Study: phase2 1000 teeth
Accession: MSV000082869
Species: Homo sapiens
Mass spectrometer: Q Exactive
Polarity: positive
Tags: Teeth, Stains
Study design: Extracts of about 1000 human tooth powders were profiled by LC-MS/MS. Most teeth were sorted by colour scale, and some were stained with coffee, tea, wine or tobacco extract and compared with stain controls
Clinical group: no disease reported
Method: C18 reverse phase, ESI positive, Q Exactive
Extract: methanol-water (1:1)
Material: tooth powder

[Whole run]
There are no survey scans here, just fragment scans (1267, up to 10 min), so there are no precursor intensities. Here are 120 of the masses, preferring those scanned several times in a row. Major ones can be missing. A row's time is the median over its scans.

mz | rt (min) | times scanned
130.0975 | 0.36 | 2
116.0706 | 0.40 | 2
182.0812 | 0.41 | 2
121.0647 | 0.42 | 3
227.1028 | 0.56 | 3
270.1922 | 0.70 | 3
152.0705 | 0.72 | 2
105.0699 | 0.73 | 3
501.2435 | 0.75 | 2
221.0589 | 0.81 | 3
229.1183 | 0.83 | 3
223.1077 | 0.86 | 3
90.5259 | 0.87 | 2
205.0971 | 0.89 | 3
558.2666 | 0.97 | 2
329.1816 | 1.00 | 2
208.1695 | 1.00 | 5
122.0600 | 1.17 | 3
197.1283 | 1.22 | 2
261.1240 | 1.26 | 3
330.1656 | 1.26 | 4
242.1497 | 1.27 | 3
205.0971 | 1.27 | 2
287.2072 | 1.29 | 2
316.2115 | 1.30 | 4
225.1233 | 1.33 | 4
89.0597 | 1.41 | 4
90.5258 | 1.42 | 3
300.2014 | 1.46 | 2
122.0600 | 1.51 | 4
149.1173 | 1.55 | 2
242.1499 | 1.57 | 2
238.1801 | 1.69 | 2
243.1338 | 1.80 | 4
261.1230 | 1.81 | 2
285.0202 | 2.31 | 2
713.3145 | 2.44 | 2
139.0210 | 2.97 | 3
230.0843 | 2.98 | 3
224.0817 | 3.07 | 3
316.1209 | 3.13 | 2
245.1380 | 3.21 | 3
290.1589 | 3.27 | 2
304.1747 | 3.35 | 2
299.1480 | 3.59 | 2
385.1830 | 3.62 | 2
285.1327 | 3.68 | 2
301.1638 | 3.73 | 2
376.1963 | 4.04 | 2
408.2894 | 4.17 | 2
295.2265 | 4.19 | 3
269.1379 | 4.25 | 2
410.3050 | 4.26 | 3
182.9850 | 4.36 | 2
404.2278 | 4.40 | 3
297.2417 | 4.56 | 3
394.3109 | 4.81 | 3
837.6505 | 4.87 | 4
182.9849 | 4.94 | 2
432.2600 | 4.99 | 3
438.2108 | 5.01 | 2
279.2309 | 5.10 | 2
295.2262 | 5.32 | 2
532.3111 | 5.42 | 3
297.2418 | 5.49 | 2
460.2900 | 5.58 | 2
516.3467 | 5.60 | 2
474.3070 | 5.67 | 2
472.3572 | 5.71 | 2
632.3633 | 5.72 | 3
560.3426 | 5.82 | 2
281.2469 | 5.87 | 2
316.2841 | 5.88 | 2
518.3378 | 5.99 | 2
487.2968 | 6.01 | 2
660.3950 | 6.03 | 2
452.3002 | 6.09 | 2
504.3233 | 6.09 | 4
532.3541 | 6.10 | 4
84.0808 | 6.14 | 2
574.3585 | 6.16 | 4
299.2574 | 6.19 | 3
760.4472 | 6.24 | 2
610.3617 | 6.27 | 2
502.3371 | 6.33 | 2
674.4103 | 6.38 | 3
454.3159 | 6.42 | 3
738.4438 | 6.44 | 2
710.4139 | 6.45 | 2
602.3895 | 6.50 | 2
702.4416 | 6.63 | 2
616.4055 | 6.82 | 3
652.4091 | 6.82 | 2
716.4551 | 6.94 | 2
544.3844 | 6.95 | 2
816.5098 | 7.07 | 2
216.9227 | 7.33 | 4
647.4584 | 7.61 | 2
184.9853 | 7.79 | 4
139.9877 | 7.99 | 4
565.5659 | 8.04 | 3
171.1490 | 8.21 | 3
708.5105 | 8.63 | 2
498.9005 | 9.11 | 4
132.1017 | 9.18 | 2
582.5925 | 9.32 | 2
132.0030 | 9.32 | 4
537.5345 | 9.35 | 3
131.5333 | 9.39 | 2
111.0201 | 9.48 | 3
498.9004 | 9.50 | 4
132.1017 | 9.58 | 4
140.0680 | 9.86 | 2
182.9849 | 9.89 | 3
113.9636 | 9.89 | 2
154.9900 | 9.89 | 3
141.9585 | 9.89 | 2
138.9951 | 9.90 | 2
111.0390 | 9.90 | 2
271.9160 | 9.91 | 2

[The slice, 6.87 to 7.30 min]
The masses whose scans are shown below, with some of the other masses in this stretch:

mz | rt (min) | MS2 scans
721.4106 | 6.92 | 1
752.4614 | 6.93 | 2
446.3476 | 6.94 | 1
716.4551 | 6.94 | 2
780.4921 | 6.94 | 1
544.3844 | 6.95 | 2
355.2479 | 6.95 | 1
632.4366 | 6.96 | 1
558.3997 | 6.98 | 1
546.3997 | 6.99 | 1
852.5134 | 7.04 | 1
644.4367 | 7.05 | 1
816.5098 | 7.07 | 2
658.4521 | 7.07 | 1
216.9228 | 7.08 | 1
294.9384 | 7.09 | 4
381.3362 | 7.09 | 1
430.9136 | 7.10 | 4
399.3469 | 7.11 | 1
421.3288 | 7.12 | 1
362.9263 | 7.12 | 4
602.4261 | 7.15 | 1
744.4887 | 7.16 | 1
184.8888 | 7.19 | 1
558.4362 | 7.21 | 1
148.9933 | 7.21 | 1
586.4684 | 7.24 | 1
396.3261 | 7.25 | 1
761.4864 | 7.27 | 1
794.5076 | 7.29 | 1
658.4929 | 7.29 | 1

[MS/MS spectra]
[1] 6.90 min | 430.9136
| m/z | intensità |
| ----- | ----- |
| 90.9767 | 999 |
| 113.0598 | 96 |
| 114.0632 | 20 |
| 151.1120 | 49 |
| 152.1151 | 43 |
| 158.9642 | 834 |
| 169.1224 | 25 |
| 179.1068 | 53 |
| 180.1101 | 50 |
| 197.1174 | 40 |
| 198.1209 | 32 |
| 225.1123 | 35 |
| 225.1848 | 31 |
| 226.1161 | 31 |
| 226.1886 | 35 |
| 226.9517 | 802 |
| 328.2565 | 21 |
Reads as salt cluster ion. (p = 0.84)

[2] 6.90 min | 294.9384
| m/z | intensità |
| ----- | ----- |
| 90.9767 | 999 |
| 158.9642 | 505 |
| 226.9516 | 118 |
Reads as salt cluster ion. (p = 0.80)

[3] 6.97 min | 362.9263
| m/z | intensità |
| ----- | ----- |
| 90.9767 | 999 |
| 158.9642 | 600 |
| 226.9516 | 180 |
Reads as salt cluster ion. (p = 0.94)

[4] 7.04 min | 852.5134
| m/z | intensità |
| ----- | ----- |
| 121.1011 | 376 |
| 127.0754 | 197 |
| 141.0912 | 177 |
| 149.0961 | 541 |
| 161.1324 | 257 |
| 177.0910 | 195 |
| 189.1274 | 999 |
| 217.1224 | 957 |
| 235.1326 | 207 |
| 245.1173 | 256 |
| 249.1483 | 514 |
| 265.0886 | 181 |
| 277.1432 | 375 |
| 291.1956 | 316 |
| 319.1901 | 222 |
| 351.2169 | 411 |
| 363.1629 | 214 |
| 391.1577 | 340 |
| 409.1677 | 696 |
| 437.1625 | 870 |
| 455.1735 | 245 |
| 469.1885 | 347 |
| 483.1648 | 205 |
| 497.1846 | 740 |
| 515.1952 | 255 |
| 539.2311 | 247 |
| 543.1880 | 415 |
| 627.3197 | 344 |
Low-mass fragments fit 161.1324 C12H17+, 149.0961 C10H13O+, 141.0912 C8H13O2+, 127.0754 C7H11O2+, 121.1011 C9H13+.

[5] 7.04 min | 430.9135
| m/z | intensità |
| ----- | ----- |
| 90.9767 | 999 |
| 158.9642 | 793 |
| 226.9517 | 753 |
Reads as salt cluster ion. (p = 0.84)

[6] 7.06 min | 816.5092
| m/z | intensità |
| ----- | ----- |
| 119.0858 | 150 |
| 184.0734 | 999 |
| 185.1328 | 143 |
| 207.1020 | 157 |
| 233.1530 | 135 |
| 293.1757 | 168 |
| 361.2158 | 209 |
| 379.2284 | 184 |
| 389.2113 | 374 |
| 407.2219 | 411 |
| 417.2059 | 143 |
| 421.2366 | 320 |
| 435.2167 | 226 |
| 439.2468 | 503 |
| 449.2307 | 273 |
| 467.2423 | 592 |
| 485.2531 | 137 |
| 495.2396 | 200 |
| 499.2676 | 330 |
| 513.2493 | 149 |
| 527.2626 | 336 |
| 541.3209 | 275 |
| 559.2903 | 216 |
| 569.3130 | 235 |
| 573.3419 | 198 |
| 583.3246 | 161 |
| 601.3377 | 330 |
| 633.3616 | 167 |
Low-mass fragments fit 119.0858 C9H11+.

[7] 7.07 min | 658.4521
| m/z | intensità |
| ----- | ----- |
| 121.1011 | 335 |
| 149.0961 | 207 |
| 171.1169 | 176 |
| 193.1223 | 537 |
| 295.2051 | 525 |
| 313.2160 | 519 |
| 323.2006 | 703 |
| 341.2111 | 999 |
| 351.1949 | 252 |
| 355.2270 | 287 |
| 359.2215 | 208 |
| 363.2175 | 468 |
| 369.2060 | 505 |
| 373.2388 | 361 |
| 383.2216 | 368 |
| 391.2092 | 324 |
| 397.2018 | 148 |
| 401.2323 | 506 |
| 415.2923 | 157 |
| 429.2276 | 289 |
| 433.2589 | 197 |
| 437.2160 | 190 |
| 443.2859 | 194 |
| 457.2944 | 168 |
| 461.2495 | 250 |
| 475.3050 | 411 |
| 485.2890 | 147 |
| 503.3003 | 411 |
Low-mass fragments fit 171.1169 C13H15+, 149.0961 C10H13O+, 121.1011 C9H13+.

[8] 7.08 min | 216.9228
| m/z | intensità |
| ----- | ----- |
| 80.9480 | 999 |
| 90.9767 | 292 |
Probably not a sample metabolite as such: salt cluster ion, C2H2O4ClNa4+. (p = 0.97)

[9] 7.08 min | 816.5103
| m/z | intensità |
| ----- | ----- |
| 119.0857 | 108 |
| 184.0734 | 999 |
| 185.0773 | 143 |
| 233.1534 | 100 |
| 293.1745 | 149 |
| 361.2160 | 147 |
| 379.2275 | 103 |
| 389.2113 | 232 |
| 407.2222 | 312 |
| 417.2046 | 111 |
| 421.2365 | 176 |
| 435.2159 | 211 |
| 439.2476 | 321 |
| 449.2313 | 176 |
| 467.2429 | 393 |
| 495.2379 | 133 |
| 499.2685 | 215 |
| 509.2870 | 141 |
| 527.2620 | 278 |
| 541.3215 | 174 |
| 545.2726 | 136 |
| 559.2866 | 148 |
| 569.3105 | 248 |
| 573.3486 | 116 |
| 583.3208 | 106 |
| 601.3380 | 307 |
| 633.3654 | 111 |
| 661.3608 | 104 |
Low-mass fragments fit 119.0857 C9H11+.

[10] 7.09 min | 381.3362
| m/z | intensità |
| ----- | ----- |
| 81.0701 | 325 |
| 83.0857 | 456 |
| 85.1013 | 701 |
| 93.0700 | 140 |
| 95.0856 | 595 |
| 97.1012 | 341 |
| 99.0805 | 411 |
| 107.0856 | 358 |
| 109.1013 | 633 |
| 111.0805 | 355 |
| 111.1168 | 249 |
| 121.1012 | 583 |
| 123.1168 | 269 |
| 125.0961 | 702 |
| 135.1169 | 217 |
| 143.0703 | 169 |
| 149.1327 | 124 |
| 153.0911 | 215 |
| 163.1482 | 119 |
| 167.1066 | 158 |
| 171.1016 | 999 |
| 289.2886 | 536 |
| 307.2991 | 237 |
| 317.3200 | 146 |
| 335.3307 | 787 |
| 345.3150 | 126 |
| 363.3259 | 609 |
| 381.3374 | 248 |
Ion formula C24H45O3+; adduct and structure open. (p = 0.98).
Peaks:
  381.3374: C24H45O3+ precursor
  363.3259: C24H43O2+
  345.3150: C24H41O+
  335.3307: C23H43O+
  317.3200: C23H41+
  307.2991: C21H39O+
  289.2886: C21H37+
  171.1016: C9H15O3+
  167.1066: C10H15O2+
  163.1482: C12H19+
  153.0911: C9H13O2+
  149.1327: C11H17+
  143.0703: C7H11O3+
  135.1169: C10H15+
  125.0961: C8H13O+
  123.1168: C9H15+
  121.1012: C9H13+
  111.1168: C8H15+
  111.0805: C7H11O+
  109.1013: C8H13+
  107.0856: C8H11+
  99.0805: C6H11O+
  97.1012: C7H13+
  95.0856: C7H11+
  93.0700: C7H9+
  85.1013: C6H13+
  83.0857: C6H11+
  81.0701: C6H9+

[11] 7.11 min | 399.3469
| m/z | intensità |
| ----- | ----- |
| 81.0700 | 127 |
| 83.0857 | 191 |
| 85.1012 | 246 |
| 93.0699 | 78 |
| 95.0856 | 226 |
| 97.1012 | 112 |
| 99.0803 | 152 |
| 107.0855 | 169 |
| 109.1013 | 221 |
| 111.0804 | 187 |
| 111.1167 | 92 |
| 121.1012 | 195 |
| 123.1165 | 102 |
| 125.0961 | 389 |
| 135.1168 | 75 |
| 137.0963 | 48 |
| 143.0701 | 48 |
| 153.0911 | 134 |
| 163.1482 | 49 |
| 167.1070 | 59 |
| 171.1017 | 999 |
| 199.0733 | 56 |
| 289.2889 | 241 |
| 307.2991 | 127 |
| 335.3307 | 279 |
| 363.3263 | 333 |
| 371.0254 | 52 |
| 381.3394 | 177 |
Likely formula C24H46O4 ([M+H]+, ion C24H47O4+). (p = 0.95).
Peaks:
  363.3263: C24H43O2+
  335.3307: C23H43O+
  307.2991: C21H39O+
  289.2889: C21H37+
  171.1017: C9H15O3+
  167.1070: C10H15O2+
  163.1482: C12H19+
  153.0911: C9H13O2+
  143.0701: C7H11O3+
  137.0963: C9H13O+
  135.1168: C10H15+
  125.0961: C8H13O+
  123.1165: C9H15+
  121.1012: C9H13+
  111.1167: C8H15+
  111.0804: C7H11O+
  109.1013: C8H13+
  107.0855: C8H11+
  99.0803: C6H11O+
  97.1012: C7H13+
  95.0856: C7H11+
  93.0699: C7H9+
  85.1012: C6H13+
  83.0857: C6H11+
  81.0700: C6H9+

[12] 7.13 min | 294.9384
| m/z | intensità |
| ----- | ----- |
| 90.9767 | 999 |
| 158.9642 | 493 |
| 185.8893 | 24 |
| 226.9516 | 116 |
Reads as salt cluster ion. (p = 0.80)

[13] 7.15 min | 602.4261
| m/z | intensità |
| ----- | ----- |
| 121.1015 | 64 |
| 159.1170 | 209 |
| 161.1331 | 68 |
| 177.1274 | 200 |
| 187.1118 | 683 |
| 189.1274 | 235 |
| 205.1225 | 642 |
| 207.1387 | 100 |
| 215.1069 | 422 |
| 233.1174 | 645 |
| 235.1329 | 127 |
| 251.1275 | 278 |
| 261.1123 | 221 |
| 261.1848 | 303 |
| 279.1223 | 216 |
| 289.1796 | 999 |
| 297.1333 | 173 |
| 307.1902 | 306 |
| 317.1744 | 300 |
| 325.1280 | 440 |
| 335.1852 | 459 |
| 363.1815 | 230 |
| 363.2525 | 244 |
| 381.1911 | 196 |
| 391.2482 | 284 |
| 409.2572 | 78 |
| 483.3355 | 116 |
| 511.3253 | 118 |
Low-mass fragments fit 161.1331 C12H17+, 159.1170 C12H15+, 121.1015 C9H13+.

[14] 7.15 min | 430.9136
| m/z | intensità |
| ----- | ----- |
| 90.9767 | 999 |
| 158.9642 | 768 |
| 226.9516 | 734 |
Reads as salt cluster ion. (p = 0.84)

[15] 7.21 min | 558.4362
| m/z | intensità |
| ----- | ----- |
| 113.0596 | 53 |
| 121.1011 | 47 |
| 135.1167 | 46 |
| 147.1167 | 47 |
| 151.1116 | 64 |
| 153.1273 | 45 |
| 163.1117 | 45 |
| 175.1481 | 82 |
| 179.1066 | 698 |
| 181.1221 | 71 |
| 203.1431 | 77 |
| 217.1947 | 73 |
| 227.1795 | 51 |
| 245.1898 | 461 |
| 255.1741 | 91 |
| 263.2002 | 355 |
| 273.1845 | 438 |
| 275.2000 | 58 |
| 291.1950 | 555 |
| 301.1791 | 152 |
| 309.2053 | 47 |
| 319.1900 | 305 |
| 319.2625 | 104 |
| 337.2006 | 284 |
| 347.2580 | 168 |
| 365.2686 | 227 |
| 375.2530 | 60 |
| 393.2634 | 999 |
Likely formula C31H56O7 ([M+NH4]+, ion C31H60NO7+). (p = 0.93). Class: Fatty Acyls. This scan alone may not settle the call.
Possible structures for C31H56O7 [M+NH4]+ (probability):
  0.20 CCCCCCCCC=CCCCCCCCC(=O)OCCOC(=O)CCCCCCCC(=O)OCCO (in silico)
  0.80 other
Peaks:
  301.1791: C19H25O3+
  291.1950: C18H27O3+
  275.2000: C18H27O2+
  273.1845: C18H25O2+
  263.2002: C17H27O2+
  255.1741: C18H23O+
  245.1898: C17H25O+
  227.1795: C17H23+
  217.1947: C16H25+
  203.1431: C14H19O+
  181.1221: C11H17O2+
  179.1066: C11H15O2+
  175.1481: C13H19+
  163.1117: C11H15O+
  153.1273: C10H17O+
  151.1116: C10H15O+
  147.1167: C11H15+
  135.1167: C10H15+
  121.1011: C9H13+
  113.0596: C6H9O2+

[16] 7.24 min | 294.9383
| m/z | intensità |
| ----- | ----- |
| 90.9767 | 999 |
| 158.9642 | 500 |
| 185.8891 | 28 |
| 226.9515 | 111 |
Reads as salt cluster ion. (p = 0.80)

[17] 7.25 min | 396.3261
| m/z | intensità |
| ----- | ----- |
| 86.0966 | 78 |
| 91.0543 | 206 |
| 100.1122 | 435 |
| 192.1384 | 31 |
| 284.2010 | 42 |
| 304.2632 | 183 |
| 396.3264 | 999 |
Likely formula C27H42NO ([M]+, ion C27H42NO+). (p = 0.95). Class: Benzene and substituted derivatives.
Possible structures for C27H42NO [M]+ (probability):
  0.50 CC[N+](CC)(CCOc1ccc(C(C)(C)CC(C)(C)C)cc1)Cc1ccccc1
  0.23 octafonium, CC[N+](CC)(CCOc1ccc(CC(C)(C)CC(C)C)cc1)Cc1ccccc1
  0.27 other
Peaks:
  396.3264: C27H42NO+ precursor
  304.2632: C20H34NO+
  284.2010: C19H26NO+
  192.1384: C12H18NO+
  100.1122: C6H14N+
  91.0543: C7H7+
  86.0966: C5H12N+

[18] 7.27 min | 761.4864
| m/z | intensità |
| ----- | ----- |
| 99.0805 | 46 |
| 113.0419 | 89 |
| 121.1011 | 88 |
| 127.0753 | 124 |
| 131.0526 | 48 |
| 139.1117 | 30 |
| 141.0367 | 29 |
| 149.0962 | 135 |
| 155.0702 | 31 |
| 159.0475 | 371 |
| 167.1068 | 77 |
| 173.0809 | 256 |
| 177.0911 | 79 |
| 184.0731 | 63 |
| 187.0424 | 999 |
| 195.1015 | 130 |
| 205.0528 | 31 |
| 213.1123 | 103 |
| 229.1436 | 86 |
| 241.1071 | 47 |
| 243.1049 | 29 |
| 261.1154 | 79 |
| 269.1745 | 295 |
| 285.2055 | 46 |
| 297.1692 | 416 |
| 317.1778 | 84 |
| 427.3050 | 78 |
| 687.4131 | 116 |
Low-mass fragments fit 149.0962 C10H13O+, 127.0753 C7H11O2+, 121.1011 C9H13+.

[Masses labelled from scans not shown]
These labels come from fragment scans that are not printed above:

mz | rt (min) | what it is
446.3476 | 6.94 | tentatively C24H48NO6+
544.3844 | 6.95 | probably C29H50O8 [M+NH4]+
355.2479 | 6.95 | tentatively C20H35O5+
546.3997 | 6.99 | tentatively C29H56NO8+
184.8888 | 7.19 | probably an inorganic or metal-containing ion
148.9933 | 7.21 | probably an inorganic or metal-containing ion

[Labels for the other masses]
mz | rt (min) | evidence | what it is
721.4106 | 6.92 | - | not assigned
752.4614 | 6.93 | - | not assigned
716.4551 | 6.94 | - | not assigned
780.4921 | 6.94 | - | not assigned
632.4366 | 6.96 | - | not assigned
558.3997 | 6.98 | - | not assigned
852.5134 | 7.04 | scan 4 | not assigned
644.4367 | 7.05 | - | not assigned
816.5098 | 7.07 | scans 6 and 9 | not assigned
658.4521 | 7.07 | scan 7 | not assigned
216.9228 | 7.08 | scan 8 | probably a salt cluster ion
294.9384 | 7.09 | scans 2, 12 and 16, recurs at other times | probably a salt cluster ion (perhaps background, or a peak's tail)
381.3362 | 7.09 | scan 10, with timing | probably [M+H-H2O]+ of the molecule that gives 399.3469 (C24H46O4)
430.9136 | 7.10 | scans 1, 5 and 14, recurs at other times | probably a salt cluster ion (perhaps background, or a peak's tail)
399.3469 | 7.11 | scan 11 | probably C24H46O4 [M+H]+
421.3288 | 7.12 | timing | probably [M+Na]+ of the molecule that gives 399.3469 (C24H46O4)
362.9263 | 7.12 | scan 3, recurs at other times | probably a salt cluster ion (perhaps background, or a peak's tail)
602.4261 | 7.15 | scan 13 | not assigned
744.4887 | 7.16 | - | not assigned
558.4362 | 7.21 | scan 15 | probably C31H56O7 [M+NH4]+
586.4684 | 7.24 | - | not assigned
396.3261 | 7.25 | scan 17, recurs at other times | probably C27H42NO [M]+ (perhaps background, or a peak's tail)
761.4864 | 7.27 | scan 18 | not assigned
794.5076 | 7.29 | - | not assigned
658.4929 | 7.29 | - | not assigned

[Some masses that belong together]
- At 7.11 min, 3 masses probably come from one molecule, C24H46O4: 399.3469 [M+H]+, 421.3288 [M+Na]+ and 381.3362 [M+H-H2O]+.